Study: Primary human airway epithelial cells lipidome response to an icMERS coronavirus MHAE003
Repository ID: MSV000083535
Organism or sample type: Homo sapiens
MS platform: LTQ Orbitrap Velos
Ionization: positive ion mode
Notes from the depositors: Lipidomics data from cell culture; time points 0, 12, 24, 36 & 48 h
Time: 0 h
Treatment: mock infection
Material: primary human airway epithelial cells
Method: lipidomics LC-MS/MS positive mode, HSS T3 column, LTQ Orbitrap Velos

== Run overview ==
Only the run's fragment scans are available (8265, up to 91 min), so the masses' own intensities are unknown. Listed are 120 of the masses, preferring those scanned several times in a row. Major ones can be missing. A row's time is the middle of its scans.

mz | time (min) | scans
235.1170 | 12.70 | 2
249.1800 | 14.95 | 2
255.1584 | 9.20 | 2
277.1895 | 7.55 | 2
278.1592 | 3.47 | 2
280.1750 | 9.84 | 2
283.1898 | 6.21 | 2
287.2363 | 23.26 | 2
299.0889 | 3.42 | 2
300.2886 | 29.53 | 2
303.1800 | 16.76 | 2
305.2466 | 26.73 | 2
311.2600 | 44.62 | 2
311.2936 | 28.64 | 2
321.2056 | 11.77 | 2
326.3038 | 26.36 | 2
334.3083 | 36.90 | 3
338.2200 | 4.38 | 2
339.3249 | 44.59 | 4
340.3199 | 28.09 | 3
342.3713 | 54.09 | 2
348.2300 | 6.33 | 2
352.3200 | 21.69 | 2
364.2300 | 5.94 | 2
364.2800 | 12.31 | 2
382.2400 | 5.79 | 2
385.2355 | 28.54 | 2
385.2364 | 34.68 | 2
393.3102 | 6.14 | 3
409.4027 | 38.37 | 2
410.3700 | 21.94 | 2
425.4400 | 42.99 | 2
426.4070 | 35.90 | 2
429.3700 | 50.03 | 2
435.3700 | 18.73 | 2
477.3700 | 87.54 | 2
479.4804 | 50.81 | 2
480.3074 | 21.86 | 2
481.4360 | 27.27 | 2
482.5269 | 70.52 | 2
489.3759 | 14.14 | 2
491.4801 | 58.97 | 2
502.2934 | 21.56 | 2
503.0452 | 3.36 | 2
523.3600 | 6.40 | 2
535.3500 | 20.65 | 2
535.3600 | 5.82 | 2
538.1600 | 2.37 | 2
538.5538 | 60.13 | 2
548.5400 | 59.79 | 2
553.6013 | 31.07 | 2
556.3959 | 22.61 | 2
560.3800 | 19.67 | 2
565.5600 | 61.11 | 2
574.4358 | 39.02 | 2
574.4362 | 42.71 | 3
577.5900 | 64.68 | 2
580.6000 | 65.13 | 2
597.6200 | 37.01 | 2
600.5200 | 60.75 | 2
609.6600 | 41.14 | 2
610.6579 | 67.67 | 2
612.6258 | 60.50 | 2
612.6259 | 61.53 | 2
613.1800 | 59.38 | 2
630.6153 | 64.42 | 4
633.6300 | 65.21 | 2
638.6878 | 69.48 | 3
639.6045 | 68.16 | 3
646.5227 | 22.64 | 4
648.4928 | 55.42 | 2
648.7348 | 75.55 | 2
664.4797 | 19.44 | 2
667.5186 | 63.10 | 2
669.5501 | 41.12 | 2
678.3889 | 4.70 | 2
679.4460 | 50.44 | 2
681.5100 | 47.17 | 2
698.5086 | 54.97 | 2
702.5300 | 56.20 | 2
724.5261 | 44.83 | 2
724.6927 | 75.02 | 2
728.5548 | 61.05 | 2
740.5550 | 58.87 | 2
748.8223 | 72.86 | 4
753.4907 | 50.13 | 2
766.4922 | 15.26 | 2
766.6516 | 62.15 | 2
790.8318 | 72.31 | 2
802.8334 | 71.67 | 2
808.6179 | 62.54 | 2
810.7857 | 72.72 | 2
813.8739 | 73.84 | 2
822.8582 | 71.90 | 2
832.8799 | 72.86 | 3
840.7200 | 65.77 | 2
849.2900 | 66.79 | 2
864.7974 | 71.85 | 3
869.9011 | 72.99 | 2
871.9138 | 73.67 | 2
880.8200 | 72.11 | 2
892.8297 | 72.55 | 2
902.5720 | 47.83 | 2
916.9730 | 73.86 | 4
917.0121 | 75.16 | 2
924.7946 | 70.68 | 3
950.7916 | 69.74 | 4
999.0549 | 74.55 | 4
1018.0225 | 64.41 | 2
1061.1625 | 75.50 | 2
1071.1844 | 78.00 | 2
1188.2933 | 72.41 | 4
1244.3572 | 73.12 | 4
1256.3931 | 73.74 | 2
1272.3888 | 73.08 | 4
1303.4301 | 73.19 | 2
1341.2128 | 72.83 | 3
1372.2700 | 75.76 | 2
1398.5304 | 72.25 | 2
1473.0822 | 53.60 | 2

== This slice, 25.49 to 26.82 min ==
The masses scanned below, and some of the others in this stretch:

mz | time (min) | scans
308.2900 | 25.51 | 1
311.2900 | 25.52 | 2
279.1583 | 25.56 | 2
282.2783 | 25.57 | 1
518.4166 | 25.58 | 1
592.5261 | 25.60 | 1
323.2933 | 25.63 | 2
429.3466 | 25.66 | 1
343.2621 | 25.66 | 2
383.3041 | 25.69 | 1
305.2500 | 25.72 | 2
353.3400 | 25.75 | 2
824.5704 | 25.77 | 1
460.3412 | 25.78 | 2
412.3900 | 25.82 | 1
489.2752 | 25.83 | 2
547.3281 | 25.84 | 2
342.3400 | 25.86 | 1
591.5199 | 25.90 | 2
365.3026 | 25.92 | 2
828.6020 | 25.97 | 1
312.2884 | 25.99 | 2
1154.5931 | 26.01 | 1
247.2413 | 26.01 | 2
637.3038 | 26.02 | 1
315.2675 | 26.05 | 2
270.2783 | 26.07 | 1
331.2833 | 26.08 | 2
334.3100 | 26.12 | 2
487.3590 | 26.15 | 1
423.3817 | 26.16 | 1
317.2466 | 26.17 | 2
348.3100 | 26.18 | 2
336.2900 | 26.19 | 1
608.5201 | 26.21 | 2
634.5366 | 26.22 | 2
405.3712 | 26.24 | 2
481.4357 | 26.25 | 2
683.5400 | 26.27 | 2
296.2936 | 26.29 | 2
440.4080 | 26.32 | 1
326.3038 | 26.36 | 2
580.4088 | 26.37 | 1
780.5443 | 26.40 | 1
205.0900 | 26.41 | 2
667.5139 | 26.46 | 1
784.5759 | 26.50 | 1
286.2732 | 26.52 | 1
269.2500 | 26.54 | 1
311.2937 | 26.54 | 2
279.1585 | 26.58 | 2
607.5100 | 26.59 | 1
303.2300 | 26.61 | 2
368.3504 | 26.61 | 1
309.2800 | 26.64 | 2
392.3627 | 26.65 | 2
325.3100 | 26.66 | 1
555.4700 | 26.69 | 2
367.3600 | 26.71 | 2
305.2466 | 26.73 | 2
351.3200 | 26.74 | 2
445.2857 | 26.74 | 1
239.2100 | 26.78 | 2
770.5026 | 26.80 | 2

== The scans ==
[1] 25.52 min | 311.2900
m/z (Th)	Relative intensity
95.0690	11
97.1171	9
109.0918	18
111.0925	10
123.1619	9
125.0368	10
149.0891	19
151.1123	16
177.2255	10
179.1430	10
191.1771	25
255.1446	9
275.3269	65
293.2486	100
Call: No confident formula. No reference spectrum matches.

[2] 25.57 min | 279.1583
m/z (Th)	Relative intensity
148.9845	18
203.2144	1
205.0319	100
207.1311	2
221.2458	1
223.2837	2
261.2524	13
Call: Ion formula C16H23O4+; adduct and structure open. A better scan would help confirm this. Much of the strong signal is not assigned to this ion.

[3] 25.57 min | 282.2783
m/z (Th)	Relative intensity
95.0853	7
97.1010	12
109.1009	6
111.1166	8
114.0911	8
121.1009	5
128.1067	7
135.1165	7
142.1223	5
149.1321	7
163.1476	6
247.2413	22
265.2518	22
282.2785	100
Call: Lipid FA 18:1 amide (C18H35NO, [M+H]+), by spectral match.
Assigned peaks:
282.2785: C18H36NO+ (precursor)
265.2518: C18H33O+ (loss of NH3)
247.2413: C18H31+ (loss of H2O + NH3)
149.1321: C11H17+
142.1223: C8H16NO+ (loss of C10H20)
135.1165: C10H15+
128.1067: C7H14NO+ (loss of C11H22)
121.1009: C9H13+
114.0911: C6H12NO+ (loss of C12H24)
111.1166: C8H15+ (loss of C10H21NO)
109.1009: C8H13+ (loss of C10H23NO)
97.1010: C7H13+ (loss of C11H23NO)
95.0853: C7H11+ (loss of C11H25NO)

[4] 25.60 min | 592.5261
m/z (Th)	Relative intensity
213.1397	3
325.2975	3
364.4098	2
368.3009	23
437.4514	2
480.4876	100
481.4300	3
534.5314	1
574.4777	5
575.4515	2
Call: Reads as inorganic or metal-containing ion. A better scan would help confirm this. Confidence 0.78.

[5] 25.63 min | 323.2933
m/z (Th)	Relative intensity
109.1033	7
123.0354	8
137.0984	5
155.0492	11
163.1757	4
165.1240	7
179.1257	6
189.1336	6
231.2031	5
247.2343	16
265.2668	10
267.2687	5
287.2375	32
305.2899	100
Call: Best ion formula, uncertain: C21H39O2+. Much of the strong signal is not assigned to this ion.

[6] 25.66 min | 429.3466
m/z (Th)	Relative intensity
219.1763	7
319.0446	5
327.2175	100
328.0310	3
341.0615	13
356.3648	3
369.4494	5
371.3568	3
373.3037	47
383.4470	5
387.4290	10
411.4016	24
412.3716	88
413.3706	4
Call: Best ion formula, uncertain: C27H45N2O2+. A better scan would help confirm this.

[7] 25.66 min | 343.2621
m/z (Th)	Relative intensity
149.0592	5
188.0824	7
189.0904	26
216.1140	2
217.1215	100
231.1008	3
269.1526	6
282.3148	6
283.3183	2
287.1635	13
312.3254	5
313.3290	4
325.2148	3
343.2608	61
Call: Ranked ion formulas (unconfirmed): C23H35O2+ 0.55. Assuming C23H35O2+: fragment formulas: 217.1215 C14H17O2+, 189.0904 C12H13O2+, 149.0592 C9H9O2+. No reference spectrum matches.

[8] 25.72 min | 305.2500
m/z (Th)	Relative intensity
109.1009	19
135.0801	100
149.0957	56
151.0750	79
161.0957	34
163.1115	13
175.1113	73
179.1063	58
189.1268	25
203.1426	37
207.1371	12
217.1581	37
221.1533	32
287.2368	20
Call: No confident formula. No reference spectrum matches.

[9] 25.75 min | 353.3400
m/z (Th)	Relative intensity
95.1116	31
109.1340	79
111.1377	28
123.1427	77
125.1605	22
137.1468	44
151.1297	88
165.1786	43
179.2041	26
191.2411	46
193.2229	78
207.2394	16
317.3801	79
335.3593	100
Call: Ion formula C23H45O2+; adduct and structure open. A better scan would help confirm this. Much of the strong signal is not assigned to this ion.

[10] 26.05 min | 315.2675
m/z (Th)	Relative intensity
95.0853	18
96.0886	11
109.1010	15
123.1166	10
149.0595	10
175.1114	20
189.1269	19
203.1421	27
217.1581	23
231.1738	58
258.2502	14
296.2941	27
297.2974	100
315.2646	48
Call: Fragments with one fitting formula: 123.1166 C9H15+, 109.1010 C8H13+, 95.0853 C7H11+. No confident formula. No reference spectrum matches.

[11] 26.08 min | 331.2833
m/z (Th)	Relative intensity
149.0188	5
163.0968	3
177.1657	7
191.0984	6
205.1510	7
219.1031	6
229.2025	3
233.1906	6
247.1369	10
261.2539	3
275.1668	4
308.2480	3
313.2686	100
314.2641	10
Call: Best ion formula, uncertain: C19H39O4+.

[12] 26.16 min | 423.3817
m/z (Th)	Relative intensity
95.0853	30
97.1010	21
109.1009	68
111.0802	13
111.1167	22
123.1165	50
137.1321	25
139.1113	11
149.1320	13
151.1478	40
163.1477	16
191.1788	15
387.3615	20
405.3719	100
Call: Ion formula C27H51O3+; adduct and structure open. Confidence 0.93.
Assigned peaks:
405.3719: C27H49O2+ (loss of H2O)
387.3615: C27H47O+ (loss of 2 H2O)
191.1788: C14H23+
163.1477: C12H19+
151.1478: C11H19+
149.1320: C11H17+
139.1113: C9H15O+
137.1321: C10H17+
123.1165: C9H15+
111.1167: C8H15+
111.0802: C7H11O+
109.1009: C8H13+
97.1010: C7H13+
95.0853: C7H11+

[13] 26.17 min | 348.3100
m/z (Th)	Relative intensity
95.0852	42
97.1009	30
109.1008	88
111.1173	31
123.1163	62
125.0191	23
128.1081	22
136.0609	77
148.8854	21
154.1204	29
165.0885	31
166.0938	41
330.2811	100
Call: Best ion formula, uncertain: C19H42NO4+. This ion alone may not settle the call. Confidence 0.63.
Assigned peaks:
123.1163: C9H15+
111.1173: C8H15+
109.1008: C8H13+
97.1009: C7H13+
95.0852: C7H11+

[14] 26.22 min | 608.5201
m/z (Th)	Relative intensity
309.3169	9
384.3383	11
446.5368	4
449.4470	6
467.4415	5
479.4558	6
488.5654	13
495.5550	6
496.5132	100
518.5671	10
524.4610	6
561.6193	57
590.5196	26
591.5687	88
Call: Reads as inorganic or metal-containing ion. Confidence 0.65.

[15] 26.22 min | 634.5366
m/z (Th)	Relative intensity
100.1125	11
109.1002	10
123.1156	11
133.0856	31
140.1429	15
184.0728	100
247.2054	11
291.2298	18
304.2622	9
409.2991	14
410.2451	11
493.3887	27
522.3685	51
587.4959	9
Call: Fragments with one fitting formula: 140.1429 C9H18N+, 109.1002 C8H13+, 100.1125 C6H14N+. No confident formula. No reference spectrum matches.

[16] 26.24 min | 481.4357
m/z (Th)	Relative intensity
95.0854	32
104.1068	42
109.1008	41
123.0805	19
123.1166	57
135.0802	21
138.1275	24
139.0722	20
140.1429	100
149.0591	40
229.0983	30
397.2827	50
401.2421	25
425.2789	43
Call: Fragments with one fitting formula: 140.1429 C9H18N+, 138.1275 C9H16N+, 123.1166 C9H15+, 123.0805 C8H11O+, 109.1008 C8H13+, 104.1068 C5H14NO+, 95.0854 C7H11+. Possible markers: 104.1068 (choline). No confident formula. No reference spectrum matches.

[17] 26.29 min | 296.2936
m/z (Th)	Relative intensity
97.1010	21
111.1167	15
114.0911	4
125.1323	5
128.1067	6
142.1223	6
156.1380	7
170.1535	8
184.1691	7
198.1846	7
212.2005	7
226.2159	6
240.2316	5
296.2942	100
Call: C19H38NO+; most likely C19H37NO as [M+H]+. No structure assigned. Confidence 0.96.
Assigned peaks:
296.2942: C19H38NO+ (precursor)
240.2316: C15H30NO+ (loss of C4H8)
226.2159: C14H28NO+ (loss of C5H10)
212.2005: C13H26NO+ (loss of C6H12)
198.1846: C12H24NO+ (loss of C7H14)
184.1691: C11H22NO+ (loss of C8H16)
170.1535: C10H20NO+ (loss of C9H18)
156.1380: C9H18NO+ (loss of C10H20)
142.1223: C8H16NO+ (loss of C11H22)
128.1067: C7H14NO+ (loss of C12H24)
125.1323: C9H17+ (loss of C10H21NO)
114.0911: C6H12NO+ (loss of C13H26)
111.1167: C8H15+ (loss of C11H23NO)
97.1010: C7H13+ (loss of C12H25NO)

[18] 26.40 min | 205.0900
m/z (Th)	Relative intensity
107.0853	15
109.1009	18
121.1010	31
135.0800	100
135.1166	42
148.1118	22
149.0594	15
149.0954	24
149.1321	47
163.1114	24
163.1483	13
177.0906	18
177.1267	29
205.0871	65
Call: Fragments with one fitting formula: 109.1009 C8H13+. No confident formula. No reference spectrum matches.

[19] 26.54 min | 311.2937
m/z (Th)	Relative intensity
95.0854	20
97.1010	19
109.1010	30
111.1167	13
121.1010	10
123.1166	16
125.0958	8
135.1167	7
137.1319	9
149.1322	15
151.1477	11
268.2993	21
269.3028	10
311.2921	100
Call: C20H39O2+; most likely C20H38O2 as [M+H]+. No structure assigned. Confidence 0.74.
Assigned peaks:
311.2921: C20H39O2+ (precursor)
151.1477: C11H19+ (loss of C9H20O2)
149.1322: C11H17+
137.1319: C10H17+ (loss of C10H22O2)
135.1167: C10H15+
125.0958: C8H13O+ (loss of C12H26O)
123.1166: C9H15+ (loss of C11H24O2)
121.1010: C9H13+
111.1167: C8H15+
109.1010: C8H13+
97.1010: C7H13+
95.0854: C7H11+

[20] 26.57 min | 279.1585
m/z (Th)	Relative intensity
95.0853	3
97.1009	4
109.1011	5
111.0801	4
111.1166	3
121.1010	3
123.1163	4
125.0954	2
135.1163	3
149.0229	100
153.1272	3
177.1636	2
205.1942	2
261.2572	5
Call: C16H23O4+; most likely C16H22O4 as [M+H]+. No structure assigned. Confidence 1.00.
Assigned peaks:
149.0229: C8H5O3+ (loss of C8H18O)
111.0801: C7H11O+ (loss of C9H12O3)
109.1011: C8H13+ (loss of C8H10O4)
97.1009: C7H13+ (loss of C9H10O4)

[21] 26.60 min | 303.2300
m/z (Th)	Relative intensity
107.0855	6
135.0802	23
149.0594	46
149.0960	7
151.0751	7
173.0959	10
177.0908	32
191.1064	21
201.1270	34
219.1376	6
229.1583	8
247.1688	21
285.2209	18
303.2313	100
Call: Ion formula C20H31O2+; adduct and structure open. Confidence 0.99.
Assigned peaks:
303.2313: C20H31O2+ (precursor)
285.2209: C20H29O+ (loss of H2O)
247.1688: C16H23O2+ (loss of C4H8)
229.1583: C16H21O+ (loss of C4H10O)
219.1376: C14H19O2+ (loss of C6H12)
201.1270: C14H17O+ (loss of C6H14O)
191.1064: C12H15O2+ (loss of C8H16)
177.0908: C11H13O2+ (loss of C9H18)
173.0959: C12H13O+ (loss of C8H18O)
151.0751: C9H11O2+ (loss of C11H20)
149.0960: C10H13O+ (loss of C10H18O)
149.0594: C9H9O2+ (loss of C11H22)
135.0802: C9H11O+ (loss of C11H20O)
107.0855: C8H11+ (loss of C12H20O2)

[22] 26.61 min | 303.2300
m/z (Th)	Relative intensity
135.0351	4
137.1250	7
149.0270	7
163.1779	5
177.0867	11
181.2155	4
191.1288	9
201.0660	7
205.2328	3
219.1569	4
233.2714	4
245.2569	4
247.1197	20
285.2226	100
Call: Best ion formula, uncertain: C20H31O2+.

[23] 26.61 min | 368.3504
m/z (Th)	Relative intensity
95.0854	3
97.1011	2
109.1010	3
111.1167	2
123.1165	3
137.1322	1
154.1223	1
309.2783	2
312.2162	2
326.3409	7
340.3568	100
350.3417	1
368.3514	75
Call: Best ion formula, uncertain: C23H46NO2+. Confidence 0.81.
Assigned peaks:
368.3514: C23H46NO2+ (precursor)
340.3568: C22H46NO+ (loss of CO)
326.3409: C21H44NO+ (loss of C2H2O)

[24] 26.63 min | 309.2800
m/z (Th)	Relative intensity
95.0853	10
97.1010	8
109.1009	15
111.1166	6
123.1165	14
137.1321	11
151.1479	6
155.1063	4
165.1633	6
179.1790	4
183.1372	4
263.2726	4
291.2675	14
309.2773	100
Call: Ion formula C20H37O2+; adduct and structure open. Confidence 1.00.
Assigned peaks:
309.2773: C20H37O2+ (precursor)
291.2675: C20H35O+ (loss of H2O)
263.2726: C19H35+ (loss of CH2O2)
183.1372: C11H19O2+ (loss of C9H18)
179.1790: C13H23+ (loss of C7H14O2)
165.1633: C12H21+ (loss of C8H16O2)
155.1063: C9H15O2+ (loss of C11H22)
151.1479: C11H19+ (loss of C9H18O2)
137.1321: C10H17+ (loss of C10H20O2)
123.1165: C9H15+ (loss of C11H22O2)
111.1166: C8H15+ (loss of C12H22O2)
109.1009: C8H13+
97.1010: C7H13+
95.0853: C7H11+

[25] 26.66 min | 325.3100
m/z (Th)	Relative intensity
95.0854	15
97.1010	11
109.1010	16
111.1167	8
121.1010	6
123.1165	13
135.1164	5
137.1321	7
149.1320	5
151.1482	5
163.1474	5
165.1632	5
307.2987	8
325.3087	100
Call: C21H41O2+; most likely C21H40O2 as [M+H]+. No structure assigned. Confidence 0.91.
Assigned peaks:
325.3087: C21H41O2+ (precursor)
307.2987: C21H39O+ (loss of H2O)
165.1632: C12H21+ (loss of C9H20O2)
163.1474: C12H19+
151.1482: C11H19+ (loss of C10H22O2)
149.1320: C11H17+
137.1321: C10H17+ (loss of C11H24O2)
135.1164: C10H15+
123.1165: C9H15+
121.1010: C9H13+
111.1167: C8H15+
109.1010: C8H13+
97.1010: C7H13+
95.0854: C7H11+

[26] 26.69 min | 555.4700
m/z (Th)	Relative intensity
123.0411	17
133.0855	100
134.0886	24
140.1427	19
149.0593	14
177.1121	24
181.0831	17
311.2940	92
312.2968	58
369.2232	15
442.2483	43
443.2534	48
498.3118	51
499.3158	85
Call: Fragments with one fitting formula: 140.1427 C9H18N+. No confident formula. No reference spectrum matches.

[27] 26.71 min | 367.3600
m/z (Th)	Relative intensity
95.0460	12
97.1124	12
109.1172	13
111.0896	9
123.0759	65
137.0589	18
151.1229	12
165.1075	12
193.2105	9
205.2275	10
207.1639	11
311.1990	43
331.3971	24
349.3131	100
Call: Fragments with one fitting formula: 151.1229 C9H15N2+. No confident formula. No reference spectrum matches.

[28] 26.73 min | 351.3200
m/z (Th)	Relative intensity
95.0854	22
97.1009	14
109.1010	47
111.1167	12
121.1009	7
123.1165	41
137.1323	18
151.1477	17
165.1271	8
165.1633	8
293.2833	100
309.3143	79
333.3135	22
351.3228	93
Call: Fragments with one fitting formula: 151.1477 C11H19+, 137.1323 C10H17+, 123.1165 C9H15+, 121.1009 C9H13+, 111.1167 C8H15+, 109.1010 C8H13+, 97.1009 C7H13+, 95.0854 C7H11+. No confident formula. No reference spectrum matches.

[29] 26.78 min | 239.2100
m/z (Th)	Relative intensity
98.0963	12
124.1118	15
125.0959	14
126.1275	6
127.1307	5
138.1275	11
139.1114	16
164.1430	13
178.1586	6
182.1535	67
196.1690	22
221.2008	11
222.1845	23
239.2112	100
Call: C14H27N2O+; most likely C14H26N2O as [M+H]+. No structure assigned. Confidence 0.71.
Assigned peaks:
239.2112: C14H27N2O+ (precursor)
222.1845: C14H24NO+ (loss of NH3)
221.2008: C14H25N2+ (loss of H2O)
196.1690: C12H22NO+ (loss of C2H5N)
182.1535: C11H20NO+ (loss of C3H7N)
178.1586: C12H20N+ (loss of C2H7NO)
164.1430: C11H18N+ (loss of C3H9NO)
139.1114: C9H15O+ (loss of C5H12N2)
138.1275: C9H16N+ (loss of C5H11NO)
126.1275: C8H16N+ (loss of C6H11NO)
125.0959: C8H13O+ (loss of C6H14N2)
124.1118: C8H14N+ (loss of C6H13NO)
98.0963: C6H12N+ (loss of C8H15NO)

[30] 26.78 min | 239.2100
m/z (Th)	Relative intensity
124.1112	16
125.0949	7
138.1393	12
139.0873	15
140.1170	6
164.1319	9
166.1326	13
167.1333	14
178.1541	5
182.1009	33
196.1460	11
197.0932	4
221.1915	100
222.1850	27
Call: Ion formula C14H27N2O+; adduct and structure open. A better scan would help confirm this. Much of the strong signal is not assigned to this ion.

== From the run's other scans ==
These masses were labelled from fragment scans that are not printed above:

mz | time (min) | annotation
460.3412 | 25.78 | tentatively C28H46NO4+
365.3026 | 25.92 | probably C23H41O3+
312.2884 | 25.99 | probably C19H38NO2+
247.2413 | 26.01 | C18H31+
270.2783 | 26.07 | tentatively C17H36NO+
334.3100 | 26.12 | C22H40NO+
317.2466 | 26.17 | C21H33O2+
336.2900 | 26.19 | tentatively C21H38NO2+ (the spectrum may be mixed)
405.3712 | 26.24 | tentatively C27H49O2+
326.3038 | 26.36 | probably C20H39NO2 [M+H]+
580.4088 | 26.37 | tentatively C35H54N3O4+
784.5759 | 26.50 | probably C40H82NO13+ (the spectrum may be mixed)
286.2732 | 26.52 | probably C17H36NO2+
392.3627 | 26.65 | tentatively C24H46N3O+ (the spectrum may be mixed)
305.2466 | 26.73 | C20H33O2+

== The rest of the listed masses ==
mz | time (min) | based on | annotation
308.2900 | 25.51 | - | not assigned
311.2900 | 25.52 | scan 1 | not assigned
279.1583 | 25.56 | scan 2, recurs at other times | probably C16H23O4+ (the spectrum may be mixed) (perhaps background, or a peak's tail)
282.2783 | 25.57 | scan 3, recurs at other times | putatively FA 18:1 amide, C18H35NO [M+H]+, usually a lab contaminant (perhaps background, or a peak's tail)
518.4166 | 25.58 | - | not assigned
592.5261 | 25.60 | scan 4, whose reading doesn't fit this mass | not assigned
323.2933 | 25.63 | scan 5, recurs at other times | tentatively C21H39O2+ (the spectrum may be mixed) (perhaps background, or a peak's tail)
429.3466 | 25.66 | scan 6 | tentatively C27H45N2O2+
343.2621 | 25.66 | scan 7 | not assigned
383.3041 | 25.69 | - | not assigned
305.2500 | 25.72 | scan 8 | not assigned
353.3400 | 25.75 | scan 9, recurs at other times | probably C23H45O2+ (the spectrum may be mixed) (perhaps background, or a peak's tail)
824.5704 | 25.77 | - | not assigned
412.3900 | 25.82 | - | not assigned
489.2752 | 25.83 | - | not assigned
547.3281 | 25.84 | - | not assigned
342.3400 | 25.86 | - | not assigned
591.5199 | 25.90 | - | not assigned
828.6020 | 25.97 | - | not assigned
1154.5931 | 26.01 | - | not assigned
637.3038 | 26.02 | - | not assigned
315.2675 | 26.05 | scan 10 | not assigned
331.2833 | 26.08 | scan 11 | tentatively C19H39O4+
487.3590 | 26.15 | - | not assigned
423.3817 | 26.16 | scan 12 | C27H51O3+
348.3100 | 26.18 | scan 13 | tentatively C19H42NO4+
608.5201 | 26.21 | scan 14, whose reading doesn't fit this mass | not assigned
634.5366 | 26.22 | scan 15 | not assigned
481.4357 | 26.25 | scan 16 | not assigned
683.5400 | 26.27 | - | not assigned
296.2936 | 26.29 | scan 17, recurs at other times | probably C19H37NO [M+H]+ (perhaps background, or a peak's tail)
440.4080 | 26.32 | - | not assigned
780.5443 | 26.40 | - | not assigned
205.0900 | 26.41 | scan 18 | not assigned
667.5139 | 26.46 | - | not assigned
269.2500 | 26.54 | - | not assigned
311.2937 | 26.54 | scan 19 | probably C20H38O2 [M+H]+
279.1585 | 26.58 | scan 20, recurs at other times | probably C16H22O4 [M+H]+ (perhaps background, or a peak's tail)
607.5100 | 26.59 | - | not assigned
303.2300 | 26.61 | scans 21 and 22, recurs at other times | C20H31O2+ (perhaps background, or a peak's tail)
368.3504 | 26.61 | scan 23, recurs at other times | tentatively C23H46NO2+ (perhaps background, or a peak's tail)
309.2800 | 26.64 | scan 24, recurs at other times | C20H37O2+ (perhaps background, or a peak's tail)
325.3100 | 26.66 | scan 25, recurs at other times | probably C21H40O2 [M+H]+ (perhaps background, or a peak's tail)
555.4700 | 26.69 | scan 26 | not assigned
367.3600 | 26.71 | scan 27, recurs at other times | not assigned (perhaps background, or a peak's tail)
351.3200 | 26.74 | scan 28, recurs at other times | not assigned (perhaps background, or a peak's tail)
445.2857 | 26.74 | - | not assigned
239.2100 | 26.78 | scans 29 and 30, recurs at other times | probably C14H26N2O [M+H]+ (perhaps background, or a peak's tail)
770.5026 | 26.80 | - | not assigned